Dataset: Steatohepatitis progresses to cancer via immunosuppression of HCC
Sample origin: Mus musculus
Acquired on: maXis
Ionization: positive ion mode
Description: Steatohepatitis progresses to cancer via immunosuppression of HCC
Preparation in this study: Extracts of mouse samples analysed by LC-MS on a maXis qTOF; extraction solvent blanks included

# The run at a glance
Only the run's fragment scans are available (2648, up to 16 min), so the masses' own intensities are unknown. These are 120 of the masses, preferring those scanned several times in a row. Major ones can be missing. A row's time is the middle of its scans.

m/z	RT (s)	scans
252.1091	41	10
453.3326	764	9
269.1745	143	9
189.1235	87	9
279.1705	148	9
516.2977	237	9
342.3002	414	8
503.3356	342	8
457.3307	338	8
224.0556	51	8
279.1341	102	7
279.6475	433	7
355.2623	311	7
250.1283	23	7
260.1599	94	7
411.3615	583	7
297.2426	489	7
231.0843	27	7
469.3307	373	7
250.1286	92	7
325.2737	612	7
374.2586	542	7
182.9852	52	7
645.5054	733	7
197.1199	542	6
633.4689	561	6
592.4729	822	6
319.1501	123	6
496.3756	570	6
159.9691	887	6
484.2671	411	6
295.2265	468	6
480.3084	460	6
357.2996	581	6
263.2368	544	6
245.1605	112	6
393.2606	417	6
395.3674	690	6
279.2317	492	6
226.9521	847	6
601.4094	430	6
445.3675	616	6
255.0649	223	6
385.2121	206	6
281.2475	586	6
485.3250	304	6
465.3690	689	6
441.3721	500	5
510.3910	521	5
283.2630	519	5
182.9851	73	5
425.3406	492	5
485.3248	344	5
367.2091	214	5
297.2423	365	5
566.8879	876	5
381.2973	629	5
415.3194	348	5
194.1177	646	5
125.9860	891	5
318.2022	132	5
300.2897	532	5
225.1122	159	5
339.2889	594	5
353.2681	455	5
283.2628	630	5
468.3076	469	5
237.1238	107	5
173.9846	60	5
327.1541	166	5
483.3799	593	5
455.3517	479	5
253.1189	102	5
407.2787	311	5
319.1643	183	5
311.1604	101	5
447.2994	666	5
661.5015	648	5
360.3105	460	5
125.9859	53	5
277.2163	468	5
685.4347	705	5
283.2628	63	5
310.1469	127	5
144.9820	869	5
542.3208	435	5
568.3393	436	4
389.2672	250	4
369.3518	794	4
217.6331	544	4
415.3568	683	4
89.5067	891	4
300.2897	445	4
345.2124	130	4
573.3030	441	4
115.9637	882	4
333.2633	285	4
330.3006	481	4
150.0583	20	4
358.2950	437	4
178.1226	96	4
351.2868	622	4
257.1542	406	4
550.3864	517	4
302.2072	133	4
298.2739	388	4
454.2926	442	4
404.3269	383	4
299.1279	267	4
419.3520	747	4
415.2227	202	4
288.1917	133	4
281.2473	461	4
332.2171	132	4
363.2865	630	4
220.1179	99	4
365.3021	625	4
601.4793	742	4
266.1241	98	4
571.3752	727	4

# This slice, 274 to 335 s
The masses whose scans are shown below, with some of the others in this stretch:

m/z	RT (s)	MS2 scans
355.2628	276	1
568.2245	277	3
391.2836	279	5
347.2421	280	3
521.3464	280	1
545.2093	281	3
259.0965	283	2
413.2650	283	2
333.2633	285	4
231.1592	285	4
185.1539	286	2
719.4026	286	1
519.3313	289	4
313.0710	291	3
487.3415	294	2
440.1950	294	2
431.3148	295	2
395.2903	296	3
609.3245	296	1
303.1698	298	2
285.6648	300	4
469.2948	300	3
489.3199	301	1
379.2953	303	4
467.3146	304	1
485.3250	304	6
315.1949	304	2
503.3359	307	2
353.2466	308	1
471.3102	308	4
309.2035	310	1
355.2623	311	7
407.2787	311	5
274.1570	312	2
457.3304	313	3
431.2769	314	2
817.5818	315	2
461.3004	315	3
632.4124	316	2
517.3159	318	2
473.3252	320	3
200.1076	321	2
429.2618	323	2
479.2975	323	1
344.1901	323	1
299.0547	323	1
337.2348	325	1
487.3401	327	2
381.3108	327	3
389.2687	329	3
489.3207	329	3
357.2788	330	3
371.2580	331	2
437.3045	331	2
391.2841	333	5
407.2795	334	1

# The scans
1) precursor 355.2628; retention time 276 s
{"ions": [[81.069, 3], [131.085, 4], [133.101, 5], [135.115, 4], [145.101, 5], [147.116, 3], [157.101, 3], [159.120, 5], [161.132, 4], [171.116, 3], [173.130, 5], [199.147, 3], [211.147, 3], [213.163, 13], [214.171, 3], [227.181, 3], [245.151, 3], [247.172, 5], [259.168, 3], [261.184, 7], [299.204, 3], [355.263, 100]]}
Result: The ion is C24H35O2+.
Peaks:
  81.069 = C6H9+
  131.085 = C10H11+
  133.101 = C10H13+
  145.101 = C11H13+
  147.116 = C11H15+
  157.101 = C12H13+
  161.132 = C12H17+
  171.116 = C13H15+
  199.147 = C15H19+
  211.147 = C16H19+
  213.163 = C16H21+
  214.171 = C16H22+•
  261.184 = C17H25O2+ loss of C7H10
  355.263 = C24H35O2+ precursor

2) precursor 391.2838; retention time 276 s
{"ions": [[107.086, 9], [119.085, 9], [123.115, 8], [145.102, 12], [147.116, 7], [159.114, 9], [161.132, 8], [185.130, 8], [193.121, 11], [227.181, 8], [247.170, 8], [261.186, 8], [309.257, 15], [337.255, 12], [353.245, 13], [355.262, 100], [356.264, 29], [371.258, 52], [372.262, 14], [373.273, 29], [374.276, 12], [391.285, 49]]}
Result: The ion is C24H39O4+. Class: Steroids and steroid derivatives.
Peaks:
  107.086 = C8H11+
  119.085 = C9H11+
  147.116 = C11H15+
  161.132 = C12H17+
  193.121 = C12H17O2+
  247.170 = C16H23O2+
  309.257 = C23H33+
  355.262 = C24H35O2+ loss of 2 H2O
  373.273 = C24H37O3+ loss of H2O
  391.285 = C24H39O4+ precursor

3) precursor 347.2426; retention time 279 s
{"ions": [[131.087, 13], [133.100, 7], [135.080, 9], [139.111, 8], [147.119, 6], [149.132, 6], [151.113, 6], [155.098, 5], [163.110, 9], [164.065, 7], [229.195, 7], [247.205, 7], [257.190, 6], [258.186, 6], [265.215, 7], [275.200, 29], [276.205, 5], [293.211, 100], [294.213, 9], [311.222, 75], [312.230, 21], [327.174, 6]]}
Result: Ion C18H35O6+, likely [M+H]+ of C18H34O6; structure open. Class: Fatty Acyls.
Peaks:
  135.080 = C9H11O+
  139.111 = C9H15O+
  149.132 = C11H17+
  229.195 = C17H25+
  247.205 = C17H27O+
  257.190 = C18H25O+
  265.215 = C17H29O2+
  275.200 = C18H27O2+
  293.211 = C18H29O3+ loss of 3 H2O
  311.222 = C18H31O4+ loss of 2 H2O
Structure candidates for C18H34O6 [M+H]+, most likely first:
  Phloionic acid, O=C(O)CCCCCCCC(O)C(O)CCCCCCCC(=O)O (46%)
  13-(2,3-dihydroxycyclopentyl)-6,7-dihydroxytridecanoic acid, O=C(O)CCCCC(O)C(O)CCCCCCC1CCC(O)C1O (3%)
  something else (51%)

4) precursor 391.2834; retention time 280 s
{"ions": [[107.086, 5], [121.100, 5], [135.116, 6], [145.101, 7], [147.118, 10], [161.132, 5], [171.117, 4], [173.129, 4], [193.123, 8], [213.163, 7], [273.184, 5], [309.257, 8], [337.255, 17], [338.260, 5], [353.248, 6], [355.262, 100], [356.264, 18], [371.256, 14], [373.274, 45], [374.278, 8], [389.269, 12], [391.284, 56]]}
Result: The ion is C24H39O4+. Class: Steroids and steroid derivatives.
Peaks:
  107.086 = C8H11+
  121.100 = C9H13+
  135.116 = C10H15+
  145.101 = C11H13+
  161.132 = C12H17+
  171.117 = C13H15+
  213.163 = C16H21+
  273.184 = C18H25O2+
  309.257 = C23H33+
  355.262 = C24H35O2+ loss of 2 H2O
  373.274 = C24H37O3+ loss of H2O
  391.284 = C24H39O4+ precursor

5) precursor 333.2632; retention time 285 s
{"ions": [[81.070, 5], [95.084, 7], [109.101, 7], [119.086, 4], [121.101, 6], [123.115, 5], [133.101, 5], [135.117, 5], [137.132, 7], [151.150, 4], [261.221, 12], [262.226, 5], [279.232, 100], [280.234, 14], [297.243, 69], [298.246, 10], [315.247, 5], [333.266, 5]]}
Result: Ion C18H37O5+, likely [M+H]+ of C18H36O5; structure open. Class: Fatty Acyls.
Peaks:
  81.070 = C6H9+
  95.084 = C7H11+
  109.101 = C8H13+
  119.086 = C9H11+
  121.101 = C9H13+
  133.101 = C10H13+
  135.117 = C10H15+
  137.132 = C10H17+
  261.221 = C18H29O+
  279.232 = C18H31O2+ loss of 3 H2O
  297.243 = C18H33O3+ loss of 2 H2O
  333.266 = C18H37O5+ precursor

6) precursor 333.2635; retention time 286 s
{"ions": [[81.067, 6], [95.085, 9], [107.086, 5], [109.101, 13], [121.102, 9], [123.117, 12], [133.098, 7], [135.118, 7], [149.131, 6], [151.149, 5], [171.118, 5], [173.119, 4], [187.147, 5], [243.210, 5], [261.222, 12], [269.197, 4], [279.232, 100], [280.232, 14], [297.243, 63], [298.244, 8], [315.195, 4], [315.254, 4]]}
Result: Ion C18H37O5+, likely [M+H]+ of C18H36O5; structure open. Class: Fatty Acyls.
Peaks:
  95.085 = C7H11+
  107.086 = C8H11+
  109.101 = C8H13+
  123.117 = C9H15+
  149.131 = C11H17+
  151.149 = C11H19+
  243.210 = C18H27+
  279.232 = C18H31O2+ loss of 3 H2O
  297.243 = C18H33O3+ loss of 2 H2O

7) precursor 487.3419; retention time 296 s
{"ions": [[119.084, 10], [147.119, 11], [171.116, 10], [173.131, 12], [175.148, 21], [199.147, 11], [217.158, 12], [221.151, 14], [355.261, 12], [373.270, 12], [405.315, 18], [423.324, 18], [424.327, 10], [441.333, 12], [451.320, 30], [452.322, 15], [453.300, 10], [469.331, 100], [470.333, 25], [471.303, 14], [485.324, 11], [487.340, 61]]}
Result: The ion is C30H47O5+. Class: Prenol lipids.
Peaks:
  171.116 = C13H15+
  173.131 = C13H17+
  175.148 = C13H19+
  199.147 = C15H19+
  217.158 = C15H21O+
  405.315 = C29H41O+
  423.324 = C29H43O2+ loss of CH2O2 + H2O
  451.320 = C30H43O3+ loss of 2 H2O
  453.300 = C29H41O4+
  469.331 = C30H45O4+ loss of H2O
  487.340 = C30H47O5+ precursor
Structure candidates for C30H46O5 [M+H]+, most likely first:
  Quillaic acid, CC1(C)CCC2(C(=O)O)C(O)CC3(C)C(=CCC4C5(C)CCC(O)C(C)(C=O)C5CCC43C)C2C1 (10%)
  2-Oxopomolic acid, CC1CCC2(C(=O)O)CCC3(C)C(=CCC4C5(C)CC(=O)C(O)C(C)(C)C5CCC43C)C2C1(C)O (6%)
  something else (84%)

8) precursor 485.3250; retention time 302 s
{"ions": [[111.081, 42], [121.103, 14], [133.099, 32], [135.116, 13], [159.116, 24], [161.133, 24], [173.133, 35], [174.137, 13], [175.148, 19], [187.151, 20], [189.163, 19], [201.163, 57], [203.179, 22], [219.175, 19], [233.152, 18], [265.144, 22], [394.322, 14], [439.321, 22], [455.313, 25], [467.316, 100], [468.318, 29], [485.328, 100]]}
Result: The ion is C30H45O5+.
Peaks:
  111.081 = C7H11O+
  135.116 = C10H15+
  159.116 = C12H15+
  161.133 = C12H17+
  173.133 = C13H17+
  175.148 = C13H19+
  189.163 = C14H21+
  201.163 = C15H21+
  203.179 = C15H23+
  219.175 = C15H23O+
  233.152 = C15H21O2+
  394.322 = C28H42O+•
  439.321 = C29H43O3+ loss of CH2O2
  455.313 = C29H43O4+ loss of CH2O
  467.316 = C30H43O4+ loss of H2O
  485.328 = C30H45O5+ precursor

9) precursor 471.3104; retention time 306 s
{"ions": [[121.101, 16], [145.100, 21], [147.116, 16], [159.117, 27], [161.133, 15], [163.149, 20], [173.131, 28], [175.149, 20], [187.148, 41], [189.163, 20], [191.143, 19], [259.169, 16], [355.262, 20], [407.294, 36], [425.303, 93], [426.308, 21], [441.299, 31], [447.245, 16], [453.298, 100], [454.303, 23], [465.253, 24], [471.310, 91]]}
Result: The ion is C29H43O5+.
Peaks:
  121.101 = C9H13+
  145.100 = C11H13+
  159.117 = C12H15+
  163.149 = C12H19+
  175.149 = C13H19+
  187.148 = C14H19+
  189.163 = C14H21+
  191.143 = C13H19O+
  259.169 = C17H23O2+
  355.262 = C24H35O2+
  407.294 = C28H39O2+ loss of CH2O2 + H2O
  425.303 = C28H41O3+ loss of CH2O2
  441.299 = C28H41O4+ loss of CH2O
  453.298 = C29H41O4+ loss of H2O
  471.310 = C29H43O5+ precursor

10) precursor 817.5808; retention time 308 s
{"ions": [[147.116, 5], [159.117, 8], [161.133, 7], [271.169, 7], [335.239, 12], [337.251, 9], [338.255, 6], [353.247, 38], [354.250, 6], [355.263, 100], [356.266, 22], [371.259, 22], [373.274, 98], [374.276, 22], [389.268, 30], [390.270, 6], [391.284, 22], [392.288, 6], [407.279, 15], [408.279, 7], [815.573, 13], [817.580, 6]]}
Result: The ion is C48H81O10+. Class: Steroids and steroid derivatives.
Peaks:
  147.116 = C11H15+
  159.117 = C12H15+
  161.133 = C12H17+
  271.169 = C18H23O2+
  337.251 = C24H33O+
  353.247 = C24H33O2+
  355.263 = C24H35O2+
  371.259 = C24H35O3+
  373.274 = C24H37O3+
  389.268 = C24H37O4+
  391.284 = C24H39O4+
  407.279 = C24H39O5+

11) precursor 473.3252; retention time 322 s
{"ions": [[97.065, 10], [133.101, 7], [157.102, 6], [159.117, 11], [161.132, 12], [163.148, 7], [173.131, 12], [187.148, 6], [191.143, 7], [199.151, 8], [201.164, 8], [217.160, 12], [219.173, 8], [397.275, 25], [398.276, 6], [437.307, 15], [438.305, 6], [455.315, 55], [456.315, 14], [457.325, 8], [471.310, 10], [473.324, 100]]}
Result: The ion is C29H45O5+.
Peaks:
  97.065 = C6H9O+
  133.101 = C10H13+
  159.117 = C12H15+
  161.132 = C12H17+
  163.148 = C12H19+
  187.148 = C14H19+
  191.143 = C13H19O+
  201.164 = C15H21+
  219.173 = C15H23O+
  455.315 = C29H43O4+ loss of H2O
  473.324 = C29H45O5+ precursor

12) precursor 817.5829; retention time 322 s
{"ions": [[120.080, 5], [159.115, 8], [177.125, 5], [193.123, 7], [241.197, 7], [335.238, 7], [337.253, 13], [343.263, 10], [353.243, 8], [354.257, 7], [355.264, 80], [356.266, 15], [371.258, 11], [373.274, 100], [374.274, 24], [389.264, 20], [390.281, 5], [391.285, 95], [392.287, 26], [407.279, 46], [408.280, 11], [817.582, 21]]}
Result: Ion formula probably C48H81O10+.
Peaks:
  193.123 = C12H17O2+
  343.263 = C23H35O2+
  355.264 = C24H35O2+
  371.258 = C24H35O3+
  373.274 = C24H37O3+
  391.285 = C24H39O4+
  407.279 = C24H39O5+
  817.582 = C48H81O10+ precursor

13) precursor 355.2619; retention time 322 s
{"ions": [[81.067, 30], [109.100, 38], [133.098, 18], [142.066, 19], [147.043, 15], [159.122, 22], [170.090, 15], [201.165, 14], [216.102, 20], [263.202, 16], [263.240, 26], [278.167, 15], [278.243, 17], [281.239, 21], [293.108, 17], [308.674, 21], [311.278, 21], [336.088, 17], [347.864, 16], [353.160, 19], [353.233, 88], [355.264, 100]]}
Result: The ion is C24H35O2+. A better scan would help confirm this. Some main peaks are unassigned, so the spectrum may be mixed.

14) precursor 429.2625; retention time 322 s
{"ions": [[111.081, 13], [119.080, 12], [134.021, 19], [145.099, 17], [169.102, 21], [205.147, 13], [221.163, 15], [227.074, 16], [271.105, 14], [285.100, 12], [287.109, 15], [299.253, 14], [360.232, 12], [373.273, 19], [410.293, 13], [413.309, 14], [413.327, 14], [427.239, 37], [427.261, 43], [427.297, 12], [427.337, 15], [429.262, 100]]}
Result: Ion formula probably C24H38NaO5+. A better scan would help confirm this. Some main peaks are unassigned, so the spectrum may be mixed.

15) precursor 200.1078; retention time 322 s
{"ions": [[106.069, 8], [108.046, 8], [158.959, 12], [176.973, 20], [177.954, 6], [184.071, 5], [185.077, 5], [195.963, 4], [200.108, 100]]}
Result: Ion formula probably C13H14NO+. A better scan would help confirm this.

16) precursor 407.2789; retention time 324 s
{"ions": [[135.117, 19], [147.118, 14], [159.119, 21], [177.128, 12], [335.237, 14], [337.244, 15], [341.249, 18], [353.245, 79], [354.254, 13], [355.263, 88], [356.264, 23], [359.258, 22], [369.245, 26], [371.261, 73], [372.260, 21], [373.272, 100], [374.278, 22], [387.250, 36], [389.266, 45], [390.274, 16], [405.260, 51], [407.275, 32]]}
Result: The ion is C24H39O5+. A better scan would help confirm this.

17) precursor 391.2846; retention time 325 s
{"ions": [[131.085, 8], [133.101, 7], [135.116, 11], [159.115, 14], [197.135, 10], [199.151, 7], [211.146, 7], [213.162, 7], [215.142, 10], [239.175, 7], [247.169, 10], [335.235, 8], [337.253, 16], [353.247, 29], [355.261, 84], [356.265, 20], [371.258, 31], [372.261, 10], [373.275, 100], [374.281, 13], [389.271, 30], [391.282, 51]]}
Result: The ion is C24H39O4+.

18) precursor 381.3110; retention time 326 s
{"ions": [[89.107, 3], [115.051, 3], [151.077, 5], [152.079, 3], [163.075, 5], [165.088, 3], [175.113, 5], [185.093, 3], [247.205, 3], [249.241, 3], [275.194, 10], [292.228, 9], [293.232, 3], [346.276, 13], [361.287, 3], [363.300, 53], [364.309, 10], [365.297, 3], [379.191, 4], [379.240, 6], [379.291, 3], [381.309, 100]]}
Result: Ion formula probably C22H41N2O3+. A better scan would help confirm this.
Peaks:
  89.107 = C4H13N2+
  163.075 = C10H11O2+
  247.205 = C17H27O+
  363.300 = C22H39N2O2+ loss of H2O
  364.309 = C22H40N2O2+•
  381.309 = C22H41N2O3+ precursor

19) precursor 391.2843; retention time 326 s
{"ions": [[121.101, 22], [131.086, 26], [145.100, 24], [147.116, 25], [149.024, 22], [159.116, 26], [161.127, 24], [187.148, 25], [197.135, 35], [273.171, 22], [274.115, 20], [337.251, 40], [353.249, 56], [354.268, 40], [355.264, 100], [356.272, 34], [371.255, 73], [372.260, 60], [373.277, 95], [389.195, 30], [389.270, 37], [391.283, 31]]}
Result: The ion is C24H39O4+.

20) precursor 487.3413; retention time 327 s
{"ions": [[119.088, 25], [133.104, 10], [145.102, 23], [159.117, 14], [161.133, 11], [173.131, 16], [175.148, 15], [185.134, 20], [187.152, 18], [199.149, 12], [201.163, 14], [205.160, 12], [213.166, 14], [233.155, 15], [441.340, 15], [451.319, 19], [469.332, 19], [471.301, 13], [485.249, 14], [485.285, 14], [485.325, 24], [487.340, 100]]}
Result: The ion is C30H47O5+.

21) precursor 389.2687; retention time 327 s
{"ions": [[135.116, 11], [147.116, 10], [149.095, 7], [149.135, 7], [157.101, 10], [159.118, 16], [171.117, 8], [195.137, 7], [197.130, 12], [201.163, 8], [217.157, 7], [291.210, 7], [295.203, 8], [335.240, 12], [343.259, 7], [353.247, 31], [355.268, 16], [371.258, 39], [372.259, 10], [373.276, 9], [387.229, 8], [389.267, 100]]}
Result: The ion is C24H37O4+.

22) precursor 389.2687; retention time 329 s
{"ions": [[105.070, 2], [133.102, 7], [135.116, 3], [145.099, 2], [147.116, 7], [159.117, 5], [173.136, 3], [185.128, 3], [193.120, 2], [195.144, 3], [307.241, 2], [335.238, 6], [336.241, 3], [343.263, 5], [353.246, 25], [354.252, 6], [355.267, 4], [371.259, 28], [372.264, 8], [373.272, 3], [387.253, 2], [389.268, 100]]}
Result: The ion is C24H37O4+.

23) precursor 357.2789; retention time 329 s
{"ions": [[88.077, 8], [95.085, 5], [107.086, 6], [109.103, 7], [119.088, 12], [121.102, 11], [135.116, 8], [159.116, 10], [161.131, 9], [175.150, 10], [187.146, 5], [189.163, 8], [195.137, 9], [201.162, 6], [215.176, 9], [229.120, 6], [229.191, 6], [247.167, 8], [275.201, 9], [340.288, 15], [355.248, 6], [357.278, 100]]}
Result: The ion is C24H37O2+.

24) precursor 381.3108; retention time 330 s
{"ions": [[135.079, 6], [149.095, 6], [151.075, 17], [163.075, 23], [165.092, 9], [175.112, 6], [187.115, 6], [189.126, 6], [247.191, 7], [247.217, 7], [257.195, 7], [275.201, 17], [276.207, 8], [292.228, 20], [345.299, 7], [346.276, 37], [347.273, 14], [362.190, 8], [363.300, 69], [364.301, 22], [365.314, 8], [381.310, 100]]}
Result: Ion formula probably C22H41N2O3+.

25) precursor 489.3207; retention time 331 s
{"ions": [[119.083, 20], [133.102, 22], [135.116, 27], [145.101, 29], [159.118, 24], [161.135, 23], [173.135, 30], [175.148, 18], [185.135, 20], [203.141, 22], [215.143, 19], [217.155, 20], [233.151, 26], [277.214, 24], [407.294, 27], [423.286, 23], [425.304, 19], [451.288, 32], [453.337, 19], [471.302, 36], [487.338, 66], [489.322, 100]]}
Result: Ion formula probably C29H45O6+.

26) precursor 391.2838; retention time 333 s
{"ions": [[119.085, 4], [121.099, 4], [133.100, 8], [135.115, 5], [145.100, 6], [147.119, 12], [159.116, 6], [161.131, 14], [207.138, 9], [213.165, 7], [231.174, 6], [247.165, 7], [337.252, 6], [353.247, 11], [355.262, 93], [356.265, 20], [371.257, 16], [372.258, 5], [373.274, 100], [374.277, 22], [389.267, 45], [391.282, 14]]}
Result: Tentative: cholic acid (C24H40O5, [M+H-H2O]+), CC(CCC(=O)O)C1CCC2C3C(O)CC4CC(O)CCC4(C)C3CC(O)C12C, or a close isomer. Compound class: Lipids and lipid-like molecules > Steroids and steroid derivatives.
Peaks:
  119.085 = C9H11+
  159.116 = C12H15+
  207.138 = C13H19O2+
  337.252 = C24H33O+ loss of 3 H2O
  355.262 = C24H35O2+ loss of 2 H2O
  373.274 = C24H37O3+ loss of H2O
  391.282 = C24H39O4+ precursor

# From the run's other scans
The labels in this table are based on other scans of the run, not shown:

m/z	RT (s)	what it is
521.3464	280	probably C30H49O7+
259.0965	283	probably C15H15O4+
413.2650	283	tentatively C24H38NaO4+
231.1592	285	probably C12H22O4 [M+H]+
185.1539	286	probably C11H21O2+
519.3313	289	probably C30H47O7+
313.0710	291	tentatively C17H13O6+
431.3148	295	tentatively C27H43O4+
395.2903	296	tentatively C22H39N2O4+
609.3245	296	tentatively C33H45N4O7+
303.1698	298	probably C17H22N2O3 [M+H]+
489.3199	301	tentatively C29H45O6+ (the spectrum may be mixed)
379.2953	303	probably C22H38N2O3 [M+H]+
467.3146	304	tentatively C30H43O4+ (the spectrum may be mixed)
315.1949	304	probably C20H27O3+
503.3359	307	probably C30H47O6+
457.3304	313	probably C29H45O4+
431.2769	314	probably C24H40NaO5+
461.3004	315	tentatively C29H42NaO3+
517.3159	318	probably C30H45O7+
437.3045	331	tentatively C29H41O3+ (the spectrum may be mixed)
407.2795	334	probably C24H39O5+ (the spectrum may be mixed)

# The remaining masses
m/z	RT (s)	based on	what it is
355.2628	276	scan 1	C24H35O2+
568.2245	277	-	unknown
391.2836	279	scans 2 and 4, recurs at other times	C24H39O4+ (perhaps background, or a peak's tail)
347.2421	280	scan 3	probably C18H34O6 [M+H]+
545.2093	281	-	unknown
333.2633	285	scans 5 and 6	probably C18H36O5 [M+H]+
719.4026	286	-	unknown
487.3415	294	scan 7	C30H47O5+
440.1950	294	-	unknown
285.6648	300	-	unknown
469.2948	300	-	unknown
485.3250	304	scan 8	C30H45O5+
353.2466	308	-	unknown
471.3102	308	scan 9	C29H43O5+
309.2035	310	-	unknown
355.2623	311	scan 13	probably C24H35O2+ (the spectrum may be mixed)
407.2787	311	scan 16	probably C24H39O5+
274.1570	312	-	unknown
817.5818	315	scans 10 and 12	C48H81O10+
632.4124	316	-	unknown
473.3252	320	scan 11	C29H45O5+
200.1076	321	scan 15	tentatively C13H14NO+
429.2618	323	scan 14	tentatively C24H38NaO5+ (the spectrum may be mixed)
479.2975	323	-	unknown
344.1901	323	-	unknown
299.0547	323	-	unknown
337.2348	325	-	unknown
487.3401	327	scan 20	probably C30H47O5+
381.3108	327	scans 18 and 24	tentatively C22H41N2O3+
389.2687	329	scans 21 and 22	probably C24H37O4+
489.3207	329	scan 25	tentatively C29H45O6+
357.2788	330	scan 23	probably C24H37O2+
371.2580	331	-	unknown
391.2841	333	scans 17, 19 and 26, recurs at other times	tentatively cholic acid or an isomer, C24H40O5 [M+H-H2O]+ (perhaps background, or a peak's tail)